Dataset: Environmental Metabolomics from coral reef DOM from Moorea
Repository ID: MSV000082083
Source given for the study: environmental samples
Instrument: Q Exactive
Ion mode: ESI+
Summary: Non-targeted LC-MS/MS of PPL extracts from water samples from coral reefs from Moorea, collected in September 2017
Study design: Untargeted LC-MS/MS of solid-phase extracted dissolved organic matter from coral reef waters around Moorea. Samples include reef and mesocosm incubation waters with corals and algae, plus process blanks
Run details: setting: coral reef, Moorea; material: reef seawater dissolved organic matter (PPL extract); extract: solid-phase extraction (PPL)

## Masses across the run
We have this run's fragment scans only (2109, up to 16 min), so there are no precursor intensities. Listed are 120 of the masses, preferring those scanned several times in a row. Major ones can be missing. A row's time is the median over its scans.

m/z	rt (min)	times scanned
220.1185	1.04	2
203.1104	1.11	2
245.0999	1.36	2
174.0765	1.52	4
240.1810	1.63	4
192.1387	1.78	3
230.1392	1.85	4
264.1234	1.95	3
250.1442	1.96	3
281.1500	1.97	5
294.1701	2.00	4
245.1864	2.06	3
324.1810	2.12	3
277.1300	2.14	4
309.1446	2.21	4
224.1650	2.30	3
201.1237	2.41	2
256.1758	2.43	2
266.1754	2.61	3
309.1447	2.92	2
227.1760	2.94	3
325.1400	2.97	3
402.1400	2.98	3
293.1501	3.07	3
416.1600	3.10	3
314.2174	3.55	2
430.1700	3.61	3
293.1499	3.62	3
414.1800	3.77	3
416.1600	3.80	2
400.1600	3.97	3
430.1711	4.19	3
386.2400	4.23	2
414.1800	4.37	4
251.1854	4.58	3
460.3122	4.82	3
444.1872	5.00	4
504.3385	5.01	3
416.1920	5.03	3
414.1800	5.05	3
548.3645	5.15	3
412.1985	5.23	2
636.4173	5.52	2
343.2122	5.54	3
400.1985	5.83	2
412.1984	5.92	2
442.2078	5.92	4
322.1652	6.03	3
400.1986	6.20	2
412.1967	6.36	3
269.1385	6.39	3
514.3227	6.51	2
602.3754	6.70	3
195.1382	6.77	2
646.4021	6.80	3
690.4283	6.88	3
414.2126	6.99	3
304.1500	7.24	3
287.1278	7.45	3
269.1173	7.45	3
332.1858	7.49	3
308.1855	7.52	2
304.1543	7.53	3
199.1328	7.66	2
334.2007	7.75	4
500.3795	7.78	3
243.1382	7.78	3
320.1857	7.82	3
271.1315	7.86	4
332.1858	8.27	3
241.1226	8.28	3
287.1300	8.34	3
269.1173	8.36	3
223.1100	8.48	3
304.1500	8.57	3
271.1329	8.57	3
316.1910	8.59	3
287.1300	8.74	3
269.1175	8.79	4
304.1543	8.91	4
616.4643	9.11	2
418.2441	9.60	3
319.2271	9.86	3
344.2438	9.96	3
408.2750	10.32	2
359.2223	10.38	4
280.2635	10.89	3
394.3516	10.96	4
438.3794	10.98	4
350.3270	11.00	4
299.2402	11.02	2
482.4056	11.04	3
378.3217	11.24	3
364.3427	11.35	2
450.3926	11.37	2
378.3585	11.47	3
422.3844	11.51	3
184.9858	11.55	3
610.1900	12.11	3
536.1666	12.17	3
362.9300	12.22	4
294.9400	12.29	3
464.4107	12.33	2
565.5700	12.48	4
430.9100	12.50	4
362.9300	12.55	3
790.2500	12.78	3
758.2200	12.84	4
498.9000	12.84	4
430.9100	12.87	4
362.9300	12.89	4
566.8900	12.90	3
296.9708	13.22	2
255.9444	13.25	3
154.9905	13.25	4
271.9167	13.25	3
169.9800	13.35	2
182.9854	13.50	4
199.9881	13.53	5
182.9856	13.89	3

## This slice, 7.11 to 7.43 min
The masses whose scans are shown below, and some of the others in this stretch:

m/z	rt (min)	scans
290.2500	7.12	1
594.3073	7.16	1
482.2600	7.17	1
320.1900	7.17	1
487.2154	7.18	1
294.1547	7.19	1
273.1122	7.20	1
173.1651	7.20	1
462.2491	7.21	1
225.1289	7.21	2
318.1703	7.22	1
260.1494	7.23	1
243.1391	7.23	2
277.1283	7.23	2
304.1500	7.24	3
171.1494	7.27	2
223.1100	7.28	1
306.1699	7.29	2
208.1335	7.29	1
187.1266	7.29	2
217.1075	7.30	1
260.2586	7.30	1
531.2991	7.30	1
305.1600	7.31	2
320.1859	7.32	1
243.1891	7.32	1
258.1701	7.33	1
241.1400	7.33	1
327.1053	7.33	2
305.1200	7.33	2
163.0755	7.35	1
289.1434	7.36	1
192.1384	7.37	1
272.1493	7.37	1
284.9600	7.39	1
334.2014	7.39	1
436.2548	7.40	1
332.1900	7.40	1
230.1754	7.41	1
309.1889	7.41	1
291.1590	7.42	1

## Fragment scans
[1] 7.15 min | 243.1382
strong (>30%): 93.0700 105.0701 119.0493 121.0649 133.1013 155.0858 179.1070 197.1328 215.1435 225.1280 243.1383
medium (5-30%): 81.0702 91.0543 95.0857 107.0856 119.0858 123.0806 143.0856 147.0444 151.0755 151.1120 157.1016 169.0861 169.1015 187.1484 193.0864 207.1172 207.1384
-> Composition C16H19O2+; not identified further.

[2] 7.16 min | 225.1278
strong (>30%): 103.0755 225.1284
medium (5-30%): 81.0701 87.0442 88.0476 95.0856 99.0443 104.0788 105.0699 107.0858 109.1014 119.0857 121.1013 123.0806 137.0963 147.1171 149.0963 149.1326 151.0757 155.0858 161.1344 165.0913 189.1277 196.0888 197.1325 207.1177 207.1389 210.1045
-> Precursor loses H2O to 207.1177, CO to 197.1325. Composition C16H17O+; not identified further. This scan alone may not settle the call.

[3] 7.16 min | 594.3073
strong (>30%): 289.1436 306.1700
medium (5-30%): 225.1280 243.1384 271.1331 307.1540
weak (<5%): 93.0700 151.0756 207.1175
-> Tentative formulas, best first: C34H44NO8+, score 0.79; C29H49NNaO8S+, score 0.15. If C34H44NO8+: fragments: 307.1540 C17H23O5+, 306.1700 C17H24NO4+, 289.1436 C17H21O4+, 271.1331 C17H19O3+, 243.1384 C16H19O2+, 225.1280 C16H17O+.

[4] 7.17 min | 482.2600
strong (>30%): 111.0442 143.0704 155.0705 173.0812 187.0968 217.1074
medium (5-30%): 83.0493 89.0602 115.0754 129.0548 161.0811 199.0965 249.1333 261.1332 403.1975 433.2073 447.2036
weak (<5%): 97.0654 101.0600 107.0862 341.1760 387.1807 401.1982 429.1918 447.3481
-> Likely formula C21H36O11 ([M+NH4]+, ion C21H40NO11+).

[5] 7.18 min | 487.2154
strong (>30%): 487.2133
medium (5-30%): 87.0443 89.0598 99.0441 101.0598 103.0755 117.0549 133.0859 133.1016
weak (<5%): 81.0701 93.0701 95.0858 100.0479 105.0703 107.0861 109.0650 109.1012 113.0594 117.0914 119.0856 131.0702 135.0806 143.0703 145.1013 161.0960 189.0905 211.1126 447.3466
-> Comes out with scan 4, and the two masses fit one molecule, C21H36O11, as [M+NH4]+ there and [M+Na]+ here. So this ion is probably C21H36NaO11+.

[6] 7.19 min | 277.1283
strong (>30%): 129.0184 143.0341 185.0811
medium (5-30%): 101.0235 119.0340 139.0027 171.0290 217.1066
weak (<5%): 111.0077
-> [M+H]+ of C12H20O7; best candidate, uncertain: CCCCOC(=O)CC(O)(CC(=O)OC)C(=O)OC. Likely class: Carboxylic acids and derivatives.
Ranked candidates for C12H20O7 [M+H]+:
  CCCCOC(=O)CC(O)(CC(=O)OC)C(=O)OC (50%)
  none of these (50%)

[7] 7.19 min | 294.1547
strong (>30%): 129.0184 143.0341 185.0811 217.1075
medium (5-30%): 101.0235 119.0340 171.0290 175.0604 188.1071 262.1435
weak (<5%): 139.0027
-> Comes out with scan 6, and the two masses fit one molecule, C12H20O7, as [M+H]+ there and [M+NH4]+ here. [M+NH4]+ of C12H20O7; best candidate, uncertain: CCCCOC(=O)CC(O)(CC(=O)OC)C(=O)OC. Likely class: Carboxylic acids and derivatives.
Ranked candidates for C12H20O7 [M+NH4]+:
  CCCCOC(=O)CC(O)(CC(=O)OC)C(=O)OC (64%)
  none of these (36%)

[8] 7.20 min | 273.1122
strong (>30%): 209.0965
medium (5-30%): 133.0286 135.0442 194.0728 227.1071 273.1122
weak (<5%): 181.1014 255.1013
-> Fragment formulas: 209.0965 C15H13O+, 133.0286 C8H5O2+. Likely formula C16H16O4 ([M+H]+, ion C16H17O4+).

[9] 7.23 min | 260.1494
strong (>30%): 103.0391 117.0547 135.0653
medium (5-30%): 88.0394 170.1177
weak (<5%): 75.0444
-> Composition C12H22NO5+; not identified further.

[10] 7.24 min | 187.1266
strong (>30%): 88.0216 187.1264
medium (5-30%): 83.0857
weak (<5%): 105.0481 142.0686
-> Peaks explained: 142.0686 C7H12NS+, 105.0481 C3H9N2S+, 88.0216 C3H6NS+, 83.0857 C6H11+. [M+H]+ of C9H18N2S, probably 3-cyclohexyl-1,1-dimethylthiourea, CN(C)C(=S)NC1CCCCC1.
Ranked candidates for C9H18N2S [M+H]+:
  3-cyclohexyl-1,1-dimethylthiourea, CN(C)C(=S)NC1CCCCC1 (76%)
  none of these (24%)

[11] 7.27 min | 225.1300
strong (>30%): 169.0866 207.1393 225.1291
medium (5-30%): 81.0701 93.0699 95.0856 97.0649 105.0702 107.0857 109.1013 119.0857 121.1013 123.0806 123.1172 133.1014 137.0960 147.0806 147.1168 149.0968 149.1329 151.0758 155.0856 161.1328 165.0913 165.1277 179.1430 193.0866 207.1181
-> By mass alone: 149.1329 C11H17+, 121.1013 C9H13+, 119.0857 C9H11+, 109.1013 C8H13+, 107.0857 C8H11+.

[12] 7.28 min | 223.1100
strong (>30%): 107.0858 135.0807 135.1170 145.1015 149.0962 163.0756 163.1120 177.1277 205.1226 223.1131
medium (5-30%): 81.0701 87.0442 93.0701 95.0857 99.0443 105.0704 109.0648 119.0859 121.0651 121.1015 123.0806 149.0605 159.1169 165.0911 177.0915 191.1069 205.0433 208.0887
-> By mass alone: 149.0962 C10H13O+, 145.1015 C11H13+, 135.1170 C10H15+, 135.0807 C9H11O+, 107.0858 C8H11+.

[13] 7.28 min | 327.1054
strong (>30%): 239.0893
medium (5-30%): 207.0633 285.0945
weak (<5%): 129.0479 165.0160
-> Precursor loses C2H2O to 285.0945. Likely formula C13H20O8 ([M+Na]+, ion C13H20NaO8+).

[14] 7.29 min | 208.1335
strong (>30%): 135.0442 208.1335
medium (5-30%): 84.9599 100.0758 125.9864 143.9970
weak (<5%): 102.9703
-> Composition C12H18NO2+; not identified further. Likely class: Benzene and substituted derivatives.

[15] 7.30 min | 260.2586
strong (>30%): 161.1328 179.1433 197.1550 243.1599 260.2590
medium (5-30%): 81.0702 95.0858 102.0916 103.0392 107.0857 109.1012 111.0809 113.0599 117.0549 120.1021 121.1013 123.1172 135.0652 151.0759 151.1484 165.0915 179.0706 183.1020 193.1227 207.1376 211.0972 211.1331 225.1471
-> By mass alone: 120.1021 C5H14NO2+, 102.0916 C5H12NO+.

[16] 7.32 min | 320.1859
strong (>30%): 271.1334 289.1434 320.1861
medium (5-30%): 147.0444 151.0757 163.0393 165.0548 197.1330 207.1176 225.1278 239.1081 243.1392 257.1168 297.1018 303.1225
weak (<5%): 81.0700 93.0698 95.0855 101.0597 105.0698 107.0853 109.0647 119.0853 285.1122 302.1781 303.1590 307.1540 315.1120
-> Precursor loses CH5N to 289.1434. Likely formula C18H22O4 ([M+NH4]+, ion C18H26NO4+).

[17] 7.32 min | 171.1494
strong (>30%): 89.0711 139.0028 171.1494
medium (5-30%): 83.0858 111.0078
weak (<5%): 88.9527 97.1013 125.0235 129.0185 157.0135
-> Likely formula C9H18N2O ([M+H]+, ion C9H19N2O+).

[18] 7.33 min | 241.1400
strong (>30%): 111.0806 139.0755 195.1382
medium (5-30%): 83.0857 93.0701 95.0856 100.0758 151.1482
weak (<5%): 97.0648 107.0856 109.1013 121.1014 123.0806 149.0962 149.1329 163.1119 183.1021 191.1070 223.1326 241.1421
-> By mass alone: 83.0857 C6H11+.

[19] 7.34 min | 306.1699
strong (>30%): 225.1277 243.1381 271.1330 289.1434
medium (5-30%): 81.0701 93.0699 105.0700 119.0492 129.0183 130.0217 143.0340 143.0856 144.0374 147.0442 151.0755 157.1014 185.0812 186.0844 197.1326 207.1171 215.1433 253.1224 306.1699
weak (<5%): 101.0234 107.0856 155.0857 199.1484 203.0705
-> Assigned product ions: 289.1434 C17H21O4+, 271.1330 C17H19O3+, 225.1277 C16H17O+. Likely formula C17H20O4 ([M+NH4]+, ion C17H24NO4+).

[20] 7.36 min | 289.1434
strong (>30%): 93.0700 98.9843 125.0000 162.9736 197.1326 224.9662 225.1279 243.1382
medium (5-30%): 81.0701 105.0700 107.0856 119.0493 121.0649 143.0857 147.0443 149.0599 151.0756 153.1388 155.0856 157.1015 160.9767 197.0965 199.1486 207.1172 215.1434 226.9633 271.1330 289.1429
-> Precursor loses H2O to 271.1330, CH2O2 to 243.1382, CH2O2 + H2O to 225.1279, C2H2O3 to 215.1434. Fragment formulas: 271.1330 C17H19O3+, 243.1382 C16H19O2+, 225.1279 C16H17O+, 197.1326 C15H17+, 105.0700 C8H9+, 93.0700 C7H9+. Best ion formula, uncertain: C17H21O4+.

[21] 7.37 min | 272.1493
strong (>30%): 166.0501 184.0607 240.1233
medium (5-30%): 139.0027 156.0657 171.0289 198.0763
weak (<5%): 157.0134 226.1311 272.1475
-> Precursor loses CH4O to 240.1233. Best ion formula, uncertain: C13H22NO5+. Another ion of the same compound would help confirm this.

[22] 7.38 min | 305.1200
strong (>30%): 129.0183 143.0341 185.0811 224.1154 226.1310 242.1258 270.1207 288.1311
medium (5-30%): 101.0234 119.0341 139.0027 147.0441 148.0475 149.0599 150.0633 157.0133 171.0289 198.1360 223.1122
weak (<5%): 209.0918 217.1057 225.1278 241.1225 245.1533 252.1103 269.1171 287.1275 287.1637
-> By mass alone: 119.0341 C4H7O4+, 101.0234 C4H5O3+.

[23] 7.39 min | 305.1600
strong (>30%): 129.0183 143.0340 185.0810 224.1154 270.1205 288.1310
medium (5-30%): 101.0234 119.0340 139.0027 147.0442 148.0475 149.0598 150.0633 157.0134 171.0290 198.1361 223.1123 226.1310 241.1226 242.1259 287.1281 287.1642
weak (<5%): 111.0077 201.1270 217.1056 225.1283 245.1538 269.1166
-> Best ion formula, uncertain: C14H25O7+. The call may need more than this one scan.

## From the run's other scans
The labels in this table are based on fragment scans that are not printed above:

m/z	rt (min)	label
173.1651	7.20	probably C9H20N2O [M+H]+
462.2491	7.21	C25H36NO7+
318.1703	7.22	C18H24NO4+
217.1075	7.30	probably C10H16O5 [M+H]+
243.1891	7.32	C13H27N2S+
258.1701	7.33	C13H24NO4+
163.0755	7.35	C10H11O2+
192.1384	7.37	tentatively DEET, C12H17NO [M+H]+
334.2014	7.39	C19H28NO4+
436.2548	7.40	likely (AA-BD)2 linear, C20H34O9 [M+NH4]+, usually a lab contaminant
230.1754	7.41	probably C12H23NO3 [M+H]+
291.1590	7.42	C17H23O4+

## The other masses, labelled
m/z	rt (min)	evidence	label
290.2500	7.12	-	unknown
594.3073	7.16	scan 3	unknown
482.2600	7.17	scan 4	probably C21H36O11 [M+NH4]+
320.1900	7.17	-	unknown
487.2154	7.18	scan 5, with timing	probably [M+Na]+ of the molecule that gives 482.2600 (C21H36O11)
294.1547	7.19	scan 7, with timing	probably [M+NH4]+ of the molecule that gives 277.1283 (tentatively CCCCOC(=O)CC(O)(CC(=O)OC)C(=O)OC), usually a lab contaminant
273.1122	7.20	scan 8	probably C16H16O4 [M+H]+
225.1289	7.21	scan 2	probably C16H17O+
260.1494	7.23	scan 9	C12H22NO5+
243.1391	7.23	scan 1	C16H19O2+
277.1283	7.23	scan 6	tentatively CCCCOC(=O)CC(O)(CC(=O)OC)C(=O)OC, C12H20O7 [M+H]+, usually a lab contaminant
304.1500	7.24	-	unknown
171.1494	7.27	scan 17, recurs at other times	probably C9H18N2O [M+H]+ (perhaps background, or a peak's tail)
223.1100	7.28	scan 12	unknown
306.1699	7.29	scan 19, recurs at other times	probably C17H20O4 [M+NH4]+ (perhaps background, or a peak's tail)
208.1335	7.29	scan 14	C12H18NO2+
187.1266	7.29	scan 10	likely 3-cyclohexyl-1,1-dimethylthiourea, C9H18N2S [M+H]+
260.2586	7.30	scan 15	unknown
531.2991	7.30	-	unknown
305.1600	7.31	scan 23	tentatively C14H25O7+
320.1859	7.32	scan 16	probably C18H22O4 [M+NH4]+
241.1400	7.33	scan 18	unknown
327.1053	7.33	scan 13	probably C13H20O8 [M+Na]+
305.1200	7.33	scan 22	unknown
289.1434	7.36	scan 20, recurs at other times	tentatively C17H21O4+ (perhaps background, or a peak's tail)
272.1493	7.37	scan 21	tentatively C13H22NO5+
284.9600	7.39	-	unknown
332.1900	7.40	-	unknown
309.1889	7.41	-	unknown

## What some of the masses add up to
- At 7.17 min, 2 masses probably come from one molecule, C21H36O11: 482.2600 [M+NH4]+ and 487.2154 [M+Na]+.
- At 7.23 min, 2 masses probably come from one molecule, tentatively CCCCOC(=O)CC(O)(CC(=O)OC)C(=O)OC (C12H20O7), usually a lab contaminant: 277.1283 [M+H]+ and 294.1547 [M+NH4]+.